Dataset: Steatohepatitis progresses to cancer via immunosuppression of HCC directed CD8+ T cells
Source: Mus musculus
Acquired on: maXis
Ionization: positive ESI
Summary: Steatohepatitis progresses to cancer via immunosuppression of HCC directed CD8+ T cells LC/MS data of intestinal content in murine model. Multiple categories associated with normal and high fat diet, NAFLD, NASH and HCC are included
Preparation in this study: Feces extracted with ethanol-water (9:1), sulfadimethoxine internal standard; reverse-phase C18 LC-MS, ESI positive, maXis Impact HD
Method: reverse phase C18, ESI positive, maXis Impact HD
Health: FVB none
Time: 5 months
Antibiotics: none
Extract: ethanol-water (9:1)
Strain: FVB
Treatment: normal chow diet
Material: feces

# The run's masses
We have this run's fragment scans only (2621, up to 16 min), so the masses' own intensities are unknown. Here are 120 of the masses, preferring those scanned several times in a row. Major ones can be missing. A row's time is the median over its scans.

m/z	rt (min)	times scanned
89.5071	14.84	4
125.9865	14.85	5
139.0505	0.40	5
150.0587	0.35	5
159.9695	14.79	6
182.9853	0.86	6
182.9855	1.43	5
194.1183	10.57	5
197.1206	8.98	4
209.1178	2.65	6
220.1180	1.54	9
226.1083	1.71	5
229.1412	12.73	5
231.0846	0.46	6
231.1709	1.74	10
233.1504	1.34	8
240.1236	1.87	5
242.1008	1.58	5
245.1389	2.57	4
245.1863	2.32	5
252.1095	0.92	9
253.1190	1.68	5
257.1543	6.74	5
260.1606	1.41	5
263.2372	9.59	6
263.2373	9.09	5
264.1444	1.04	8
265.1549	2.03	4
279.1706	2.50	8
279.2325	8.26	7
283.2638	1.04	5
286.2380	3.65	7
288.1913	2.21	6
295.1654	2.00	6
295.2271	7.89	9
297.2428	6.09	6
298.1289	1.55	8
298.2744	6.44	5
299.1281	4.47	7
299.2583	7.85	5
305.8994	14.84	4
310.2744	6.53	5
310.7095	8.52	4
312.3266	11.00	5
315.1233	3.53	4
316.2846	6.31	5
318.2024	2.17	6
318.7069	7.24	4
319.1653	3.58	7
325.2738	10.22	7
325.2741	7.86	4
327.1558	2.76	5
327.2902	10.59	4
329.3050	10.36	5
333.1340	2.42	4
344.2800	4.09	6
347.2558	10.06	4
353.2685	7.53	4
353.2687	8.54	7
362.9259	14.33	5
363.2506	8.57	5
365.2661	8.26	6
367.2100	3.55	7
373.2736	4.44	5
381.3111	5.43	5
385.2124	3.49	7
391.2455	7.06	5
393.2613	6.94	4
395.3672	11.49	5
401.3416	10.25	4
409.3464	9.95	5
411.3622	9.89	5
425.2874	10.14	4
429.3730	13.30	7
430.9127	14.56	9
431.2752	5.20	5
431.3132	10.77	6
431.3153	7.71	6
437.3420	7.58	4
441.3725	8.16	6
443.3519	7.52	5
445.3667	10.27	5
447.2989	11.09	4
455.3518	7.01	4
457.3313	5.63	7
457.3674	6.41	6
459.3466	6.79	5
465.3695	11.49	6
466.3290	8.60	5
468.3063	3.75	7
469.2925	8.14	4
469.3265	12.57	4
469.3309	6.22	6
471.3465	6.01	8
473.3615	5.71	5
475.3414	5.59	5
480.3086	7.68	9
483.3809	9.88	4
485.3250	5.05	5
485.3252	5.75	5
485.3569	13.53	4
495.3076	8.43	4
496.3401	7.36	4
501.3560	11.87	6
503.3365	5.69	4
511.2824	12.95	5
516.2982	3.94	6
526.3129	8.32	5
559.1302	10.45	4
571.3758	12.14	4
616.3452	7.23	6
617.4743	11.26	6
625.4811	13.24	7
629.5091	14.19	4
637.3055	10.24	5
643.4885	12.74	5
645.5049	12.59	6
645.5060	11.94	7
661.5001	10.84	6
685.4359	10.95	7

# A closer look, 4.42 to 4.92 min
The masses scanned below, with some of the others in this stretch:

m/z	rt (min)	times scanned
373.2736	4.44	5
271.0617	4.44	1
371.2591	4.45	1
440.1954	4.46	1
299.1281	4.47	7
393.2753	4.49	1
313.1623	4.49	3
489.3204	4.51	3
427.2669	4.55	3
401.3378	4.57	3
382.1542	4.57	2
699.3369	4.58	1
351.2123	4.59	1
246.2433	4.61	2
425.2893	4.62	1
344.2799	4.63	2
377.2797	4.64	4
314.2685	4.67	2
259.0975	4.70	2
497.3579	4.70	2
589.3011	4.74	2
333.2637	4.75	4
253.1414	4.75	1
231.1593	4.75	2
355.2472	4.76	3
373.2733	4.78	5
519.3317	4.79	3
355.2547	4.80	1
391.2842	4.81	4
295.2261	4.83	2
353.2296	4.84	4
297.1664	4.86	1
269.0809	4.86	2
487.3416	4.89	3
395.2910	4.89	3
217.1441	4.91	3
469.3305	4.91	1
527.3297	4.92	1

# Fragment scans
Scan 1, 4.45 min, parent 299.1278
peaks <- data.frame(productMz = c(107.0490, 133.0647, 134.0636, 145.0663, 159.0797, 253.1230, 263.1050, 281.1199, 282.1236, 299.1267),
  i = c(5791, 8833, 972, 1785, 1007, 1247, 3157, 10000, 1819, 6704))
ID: Ion formula C18H19O4+; adduct and structure open. This scan alone may not settle the call. Estimated probability 0.98.
Fragment ions: 299.1267 C18H19O4+ precursor; 253.1230 C17H17O2+; 159.0797 C11H11O+; 133.0647 C9H9O+; 107.0490 C7H7O+

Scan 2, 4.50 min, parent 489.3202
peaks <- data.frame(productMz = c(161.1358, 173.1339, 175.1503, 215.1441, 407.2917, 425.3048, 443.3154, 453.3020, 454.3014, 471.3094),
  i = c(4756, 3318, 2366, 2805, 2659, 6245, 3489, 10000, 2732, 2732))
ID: Ion formula C29H45O6+; adduct and structure open. This scan alone may not settle the call.

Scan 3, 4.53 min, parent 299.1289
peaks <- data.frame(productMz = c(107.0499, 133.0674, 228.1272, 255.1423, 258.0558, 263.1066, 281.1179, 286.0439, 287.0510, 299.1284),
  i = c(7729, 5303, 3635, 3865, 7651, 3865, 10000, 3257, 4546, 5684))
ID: Ion formula C18H19O4+; adduct and structure open. This scan alone may not settle the call. Much of the strong signal is not assigned to this ion.

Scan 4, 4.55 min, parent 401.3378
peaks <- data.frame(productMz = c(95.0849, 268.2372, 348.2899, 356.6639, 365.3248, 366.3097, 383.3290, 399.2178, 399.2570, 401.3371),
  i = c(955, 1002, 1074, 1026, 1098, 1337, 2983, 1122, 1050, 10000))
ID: Ion formula probably C22H45N2O4+.

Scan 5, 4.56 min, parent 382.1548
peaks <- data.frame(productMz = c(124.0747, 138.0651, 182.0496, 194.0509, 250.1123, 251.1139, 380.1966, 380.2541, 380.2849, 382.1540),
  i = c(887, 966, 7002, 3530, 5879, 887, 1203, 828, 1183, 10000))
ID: C16H24N5O4S+; most likely C16H23N5O4S as [M+H]+. No structure assigned. Estimated probability 0.75. Class: Purine nucleosides.
Possible structures for C16H23N5O4S [M+H]+ (probability): 38% CSc1nc(NCC=C(C)C)c2ncn(C3OC(CO)C(O)C3O)c2n1; 12% C=C(C)CCNc1nc(SC)nc2c1ncn2C1OC(CO)C(O)C1O; 6% CSc1nc2c(NCC=C(C)C)ncnc2n1C1OC(CO)C(O)C1O; 4% CSc1nc(NC=CC(C)C)c2ncn(C3OC(CO)C(O)C3O)c2n1; 40% not listed
Fragment ions: 382.1540 C16H24N5O4S+ precursor; 250.1123 C11H16N5S+; 194.0509 C9H10N2OS+•; 182.0496 C6H8N5S+; 124.0747 C5H8N4+•

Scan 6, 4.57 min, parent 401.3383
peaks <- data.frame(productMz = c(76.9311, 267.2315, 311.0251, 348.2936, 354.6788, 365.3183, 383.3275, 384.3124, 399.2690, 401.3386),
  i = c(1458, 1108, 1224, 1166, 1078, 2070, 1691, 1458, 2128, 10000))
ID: Ion formula probably C22H45N2O4+. This scan alone may not settle the call.

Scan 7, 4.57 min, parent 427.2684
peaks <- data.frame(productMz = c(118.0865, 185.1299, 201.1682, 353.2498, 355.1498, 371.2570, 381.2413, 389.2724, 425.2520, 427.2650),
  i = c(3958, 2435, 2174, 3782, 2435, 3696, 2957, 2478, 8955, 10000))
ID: Fragments with one fitting formula: 118.0865 C5H12NO2+. No confident formula. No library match.

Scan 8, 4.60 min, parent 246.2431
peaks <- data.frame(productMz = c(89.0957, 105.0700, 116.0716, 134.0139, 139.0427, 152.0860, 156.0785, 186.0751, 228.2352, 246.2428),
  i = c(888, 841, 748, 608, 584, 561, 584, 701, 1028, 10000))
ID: Ion formula probably C14H32NO2+.

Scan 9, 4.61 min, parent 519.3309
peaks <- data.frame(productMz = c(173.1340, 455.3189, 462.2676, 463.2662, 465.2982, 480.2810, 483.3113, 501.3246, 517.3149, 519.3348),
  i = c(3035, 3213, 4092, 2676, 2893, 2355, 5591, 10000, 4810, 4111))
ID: Ion formula probably C30H47O7+. This scan alone may not settle the call.

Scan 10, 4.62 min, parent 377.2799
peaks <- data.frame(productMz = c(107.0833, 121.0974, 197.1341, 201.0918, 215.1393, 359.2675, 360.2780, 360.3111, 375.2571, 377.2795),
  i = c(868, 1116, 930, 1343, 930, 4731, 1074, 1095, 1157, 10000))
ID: Ion formula probably C22H37N2O3+.

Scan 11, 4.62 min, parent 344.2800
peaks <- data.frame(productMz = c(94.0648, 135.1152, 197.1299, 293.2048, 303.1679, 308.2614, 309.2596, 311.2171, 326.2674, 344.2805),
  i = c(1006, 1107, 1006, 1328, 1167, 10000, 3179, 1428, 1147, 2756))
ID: Ion formula probably C19H38NO4+.

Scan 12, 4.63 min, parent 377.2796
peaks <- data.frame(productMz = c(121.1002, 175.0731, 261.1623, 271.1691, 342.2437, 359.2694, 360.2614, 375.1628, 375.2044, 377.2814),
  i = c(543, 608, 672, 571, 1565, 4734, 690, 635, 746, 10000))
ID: Ion formula C22H37N2O3+; adduct and structure open. Estimated probability 0.96.
Fragment ions: 377.2814 C22H37N2O3+ precursor; 359.2694 C22H35N2O2+; 342.2437 C22H32NO2+

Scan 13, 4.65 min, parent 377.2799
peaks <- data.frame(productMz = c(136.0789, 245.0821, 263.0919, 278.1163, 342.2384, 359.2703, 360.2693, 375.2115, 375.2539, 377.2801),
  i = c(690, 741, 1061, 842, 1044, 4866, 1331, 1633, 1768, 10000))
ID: Ion formula probably C22H37N2O3+.

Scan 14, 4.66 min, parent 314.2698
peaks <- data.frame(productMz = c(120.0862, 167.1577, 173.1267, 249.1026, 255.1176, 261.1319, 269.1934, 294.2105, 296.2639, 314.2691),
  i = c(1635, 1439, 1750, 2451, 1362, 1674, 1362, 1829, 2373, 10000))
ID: Ion formula probably C18H36NO3+. Much of the strong signal is not assigned to this ion.

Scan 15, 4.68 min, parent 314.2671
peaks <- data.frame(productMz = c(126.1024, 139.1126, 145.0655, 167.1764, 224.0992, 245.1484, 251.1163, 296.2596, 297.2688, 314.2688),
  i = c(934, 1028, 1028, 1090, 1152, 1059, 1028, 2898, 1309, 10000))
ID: No confident formula. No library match.

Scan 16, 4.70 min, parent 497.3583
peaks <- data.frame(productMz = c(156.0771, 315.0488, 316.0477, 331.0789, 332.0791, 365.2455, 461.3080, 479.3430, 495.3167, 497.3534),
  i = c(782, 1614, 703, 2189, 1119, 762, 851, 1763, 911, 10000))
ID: Fragments with one fitting formula: 156.0771 C6H10N3O2+. No confident formula. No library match.

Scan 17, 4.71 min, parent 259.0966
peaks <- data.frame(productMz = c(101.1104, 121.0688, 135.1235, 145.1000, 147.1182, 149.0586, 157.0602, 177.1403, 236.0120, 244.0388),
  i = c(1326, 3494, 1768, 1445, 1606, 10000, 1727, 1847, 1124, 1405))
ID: Ion formula C15H15O4+; adduct and structure open. This scan alone may not settle the call. Much of the strong signal is not assigned to this ion.

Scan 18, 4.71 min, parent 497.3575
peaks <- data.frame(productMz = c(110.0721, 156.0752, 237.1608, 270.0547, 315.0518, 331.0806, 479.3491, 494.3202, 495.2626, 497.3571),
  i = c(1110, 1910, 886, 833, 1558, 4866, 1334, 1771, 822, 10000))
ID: Losses from the precursor: H2O to 479.3491. No confident formula. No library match.

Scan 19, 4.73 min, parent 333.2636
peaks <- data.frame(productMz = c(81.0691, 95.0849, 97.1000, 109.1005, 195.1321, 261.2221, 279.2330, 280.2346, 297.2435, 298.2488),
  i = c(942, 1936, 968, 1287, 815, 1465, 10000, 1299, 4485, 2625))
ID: C18H37O5+; most likely C18H36O5 as [M+H]+. No structure assigned. This scan alone may not settle the call. Estimated probability 0.70.
Fragment ions: 297.2435 C18H33O3+; 279.2330 C18H31O2+; 261.2221 C18H29O+; 109.1005 C8H13+; 95.0849 C7H11+; 81.0691 C6H9+

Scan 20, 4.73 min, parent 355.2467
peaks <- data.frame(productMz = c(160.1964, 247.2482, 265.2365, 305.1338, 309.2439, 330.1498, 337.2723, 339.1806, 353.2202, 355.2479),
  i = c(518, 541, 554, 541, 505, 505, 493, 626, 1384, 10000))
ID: Ion formula C18H36NaO5+; adduct and structure open. This ion alone may not settle the call.

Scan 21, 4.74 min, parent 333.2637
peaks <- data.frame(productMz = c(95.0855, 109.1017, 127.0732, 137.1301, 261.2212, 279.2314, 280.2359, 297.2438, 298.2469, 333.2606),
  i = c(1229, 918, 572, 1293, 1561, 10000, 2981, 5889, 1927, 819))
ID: C18H37O5+; most likely C18H36O5 as [M+H]+. No structure assigned. Estimated probability 0.94. Class: Fatty Acyls.
Fragment ions: 333.2606 C18H37O5+ precursor; 297.2438 C18H33O3+; 279.2314 C18H31O2+; 261.2212 C18H29O+; 109.1017 C8H13+; 95.0855 C7H11+

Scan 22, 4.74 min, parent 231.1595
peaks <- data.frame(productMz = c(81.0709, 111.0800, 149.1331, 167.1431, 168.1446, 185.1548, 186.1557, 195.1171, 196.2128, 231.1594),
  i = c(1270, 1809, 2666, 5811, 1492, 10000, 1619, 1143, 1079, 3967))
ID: Ion formula C12H23O4+; adduct and structure open. Estimated probability 0.99. Class: Fatty Acyls.
Fragment ions: 231.1594 C12H23O4+ precursor; 185.1548 C11H21O2+; 167.1431 C11H19O+; 149.1331 C11H17+; 111.0800 C7H11O+; 81.0709 C6H9+

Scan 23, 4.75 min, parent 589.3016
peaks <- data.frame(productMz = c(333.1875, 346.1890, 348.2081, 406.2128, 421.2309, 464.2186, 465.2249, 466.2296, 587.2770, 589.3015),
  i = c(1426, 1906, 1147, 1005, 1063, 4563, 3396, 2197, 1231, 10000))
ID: C33H41N4O6+; most likely C33H40N4O6 as [M+H]+. No structure assigned. Estimated probability 0.89. Class: Tetrapyrroles and derivatives. This scan alone may not settle the call.
Fragment ions: 589.3015 C33H41N4O6+ precursor; 465.2249 C26H31N3O5+•; 464.2186 C26H30N3O5+; 406.2128 C24H28N3O3+; 348.2081 C22H26N3O+; 346.1890 C19H26N2O4+•

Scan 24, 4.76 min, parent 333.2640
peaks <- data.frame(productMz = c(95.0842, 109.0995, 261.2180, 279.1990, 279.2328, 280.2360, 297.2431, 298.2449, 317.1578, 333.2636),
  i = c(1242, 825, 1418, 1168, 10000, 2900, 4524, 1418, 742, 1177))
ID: C18H37O5+; most likely C18H36O5 as [M+H]+. No structure assigned. This scan alone may not settle the call. Estimated probability 0.70.
Fragment ions: 333.2636 C18H37O5+ precursor; 297.2431 C18H33O3+; 279.2328 C18H31O2+

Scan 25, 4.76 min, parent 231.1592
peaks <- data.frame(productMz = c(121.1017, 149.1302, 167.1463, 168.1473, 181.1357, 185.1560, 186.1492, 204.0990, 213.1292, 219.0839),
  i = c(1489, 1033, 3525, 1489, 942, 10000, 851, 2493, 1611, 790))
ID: Ion formula C12H23O4+; adduct and structure open. This scan alone may not settle the call.

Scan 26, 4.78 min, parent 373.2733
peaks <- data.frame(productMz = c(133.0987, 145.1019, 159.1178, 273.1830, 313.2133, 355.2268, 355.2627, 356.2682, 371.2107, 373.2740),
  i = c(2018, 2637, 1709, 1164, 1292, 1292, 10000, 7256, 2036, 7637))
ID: Ion formula C24H37O3+; adduct and structure open.

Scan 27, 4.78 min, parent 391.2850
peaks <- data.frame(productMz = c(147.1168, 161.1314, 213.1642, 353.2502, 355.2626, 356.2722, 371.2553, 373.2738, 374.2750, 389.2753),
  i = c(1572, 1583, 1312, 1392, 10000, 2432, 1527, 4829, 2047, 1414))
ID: Ion formula C24H39O4+; adduct and structure open. This scan alone may not settle the call. Estimated probability 0.97.
Fragment ions: 373.2738 C24H37O3+; 356.2722 C24H36O2+•; 355.2626 C24H35O2+; 213.1642 C16H21+; 147.1168 C11H15+

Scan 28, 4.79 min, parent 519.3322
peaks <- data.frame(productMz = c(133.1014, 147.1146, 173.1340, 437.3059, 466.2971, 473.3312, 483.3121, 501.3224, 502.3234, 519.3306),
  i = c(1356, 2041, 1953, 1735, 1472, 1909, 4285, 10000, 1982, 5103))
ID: C30H47O7+; most likely C30H46O7 as [M+H]+. No structure assigned. Estimated probability 0.75.
Possible structures for C30H46O7 [M+H]+ (probability): 21% CC1(C)CCC2(C(=O)O)CCC3(C)C(=CC(=O)C4C5(C)CC(O)C(O)C(C)(CO)C5CCC43C)C2C1O; 7% Ganoderic Acid C2, CC(CC(=O)CC(C)C1CC(O)C2(C)C3=C(C(=O)CC12C)C1(C)CCC(O)C(C)(C)C1CC3O)C(=O)O; 72% not listed
Fragment ions: 519.3306 C30H47O7+ precursor; 501.3224 C30H45O6+; 483.3121 C30H43O5+; 437.3059 C29H41O3+; 133.1014 C10H13+

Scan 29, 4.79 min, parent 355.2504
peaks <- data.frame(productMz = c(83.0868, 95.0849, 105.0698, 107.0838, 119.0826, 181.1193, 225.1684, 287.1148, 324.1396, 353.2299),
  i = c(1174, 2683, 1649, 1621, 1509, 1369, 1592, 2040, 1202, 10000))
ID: Fragments with one fitting formula: 105.0698 C8H9+, 95.0849 C7H11+. No confident formula. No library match.

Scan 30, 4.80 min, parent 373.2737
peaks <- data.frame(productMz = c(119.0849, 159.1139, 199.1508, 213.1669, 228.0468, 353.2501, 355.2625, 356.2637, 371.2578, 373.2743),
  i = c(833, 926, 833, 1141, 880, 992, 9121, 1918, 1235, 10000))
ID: Ion formula C24H37O3+; adduct and structure open. Estimated probability 1.00. Class: Steroids and steroid derivatives.
Fragment ions: 373.2743 C24H37O3+ precursor; 355.2625 C24H35O2+; 119.0849 C9H11+

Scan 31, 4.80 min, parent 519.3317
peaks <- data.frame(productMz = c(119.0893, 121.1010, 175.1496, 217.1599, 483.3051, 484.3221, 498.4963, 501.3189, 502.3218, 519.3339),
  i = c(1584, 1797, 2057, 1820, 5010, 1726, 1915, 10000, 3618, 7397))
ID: Ion formula C30H47O7+; adduct and structure open.

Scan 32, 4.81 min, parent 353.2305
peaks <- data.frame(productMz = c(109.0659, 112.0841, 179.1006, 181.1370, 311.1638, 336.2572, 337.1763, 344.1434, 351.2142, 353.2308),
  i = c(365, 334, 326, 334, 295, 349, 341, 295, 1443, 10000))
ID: Ion formula probably C20H33O5+. This scan alone may not settle the call.

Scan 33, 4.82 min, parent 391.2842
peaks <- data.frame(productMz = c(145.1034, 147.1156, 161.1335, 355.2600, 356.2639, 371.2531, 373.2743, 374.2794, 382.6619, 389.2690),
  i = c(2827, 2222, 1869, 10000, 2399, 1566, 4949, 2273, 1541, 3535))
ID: Ion formula C24H39O4+; adduct and structure open.

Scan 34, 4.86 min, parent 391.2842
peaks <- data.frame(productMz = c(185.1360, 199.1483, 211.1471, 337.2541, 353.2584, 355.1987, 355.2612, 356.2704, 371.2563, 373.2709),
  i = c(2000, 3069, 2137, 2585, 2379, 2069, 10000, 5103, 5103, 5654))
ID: Ion formula C24H39O4+; adduct and structure open.

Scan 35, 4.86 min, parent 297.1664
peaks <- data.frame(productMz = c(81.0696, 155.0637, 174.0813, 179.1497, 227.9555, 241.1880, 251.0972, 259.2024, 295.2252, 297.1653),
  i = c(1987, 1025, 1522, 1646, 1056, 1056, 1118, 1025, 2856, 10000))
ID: Fragments with one fitting formula: 81.0696 C6H9+. No confident formula. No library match.

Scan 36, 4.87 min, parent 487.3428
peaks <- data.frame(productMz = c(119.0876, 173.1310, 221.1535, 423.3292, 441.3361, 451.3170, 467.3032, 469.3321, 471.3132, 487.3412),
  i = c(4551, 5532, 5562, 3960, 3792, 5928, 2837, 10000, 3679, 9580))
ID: Ion formula C30H47O5+; adduct and structure open.

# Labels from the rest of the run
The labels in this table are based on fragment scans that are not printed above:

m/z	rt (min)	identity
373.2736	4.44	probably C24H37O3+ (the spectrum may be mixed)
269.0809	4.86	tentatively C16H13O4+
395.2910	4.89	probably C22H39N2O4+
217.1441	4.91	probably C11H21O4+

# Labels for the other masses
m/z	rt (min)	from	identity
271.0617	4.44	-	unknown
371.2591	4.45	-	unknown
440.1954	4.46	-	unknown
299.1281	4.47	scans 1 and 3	probably C18H19O4+
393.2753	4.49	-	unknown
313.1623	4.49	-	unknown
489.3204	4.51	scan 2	probably C29H45O6+
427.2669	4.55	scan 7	unknown
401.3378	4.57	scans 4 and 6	tentatively C22H45N2O4+
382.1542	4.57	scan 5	probably C16H23N5O4S [M+H]+
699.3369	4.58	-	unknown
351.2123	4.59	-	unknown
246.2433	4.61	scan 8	tentatively C14H32NO2+
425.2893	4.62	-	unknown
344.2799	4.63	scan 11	tentatively C19H38NO4+
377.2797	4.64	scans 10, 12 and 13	tentatively C22H37N2O3+
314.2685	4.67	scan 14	tentatively C18H36NO3+ (the spectrum may be mixed)
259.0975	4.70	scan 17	probably C15H15O4+ (the spectrum may be mixed)
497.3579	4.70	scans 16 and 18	unknown
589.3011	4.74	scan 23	probably C33H40N4O6 [M+H]+
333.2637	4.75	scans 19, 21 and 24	probably C18H36O5 [M+H]+
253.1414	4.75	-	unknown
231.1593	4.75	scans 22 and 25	C12H23O4+
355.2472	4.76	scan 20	probably C18H36NaO5+
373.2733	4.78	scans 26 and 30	probably C24H37O3+
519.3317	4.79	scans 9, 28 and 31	probably C30H46O7 [M+H]+
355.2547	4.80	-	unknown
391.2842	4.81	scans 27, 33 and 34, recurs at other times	probably C24H39O4+ (perhaps background, or a peak's tail)
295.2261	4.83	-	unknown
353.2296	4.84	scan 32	tentatively C20H33O5+
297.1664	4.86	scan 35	unknown
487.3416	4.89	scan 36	probably C30H47O5+
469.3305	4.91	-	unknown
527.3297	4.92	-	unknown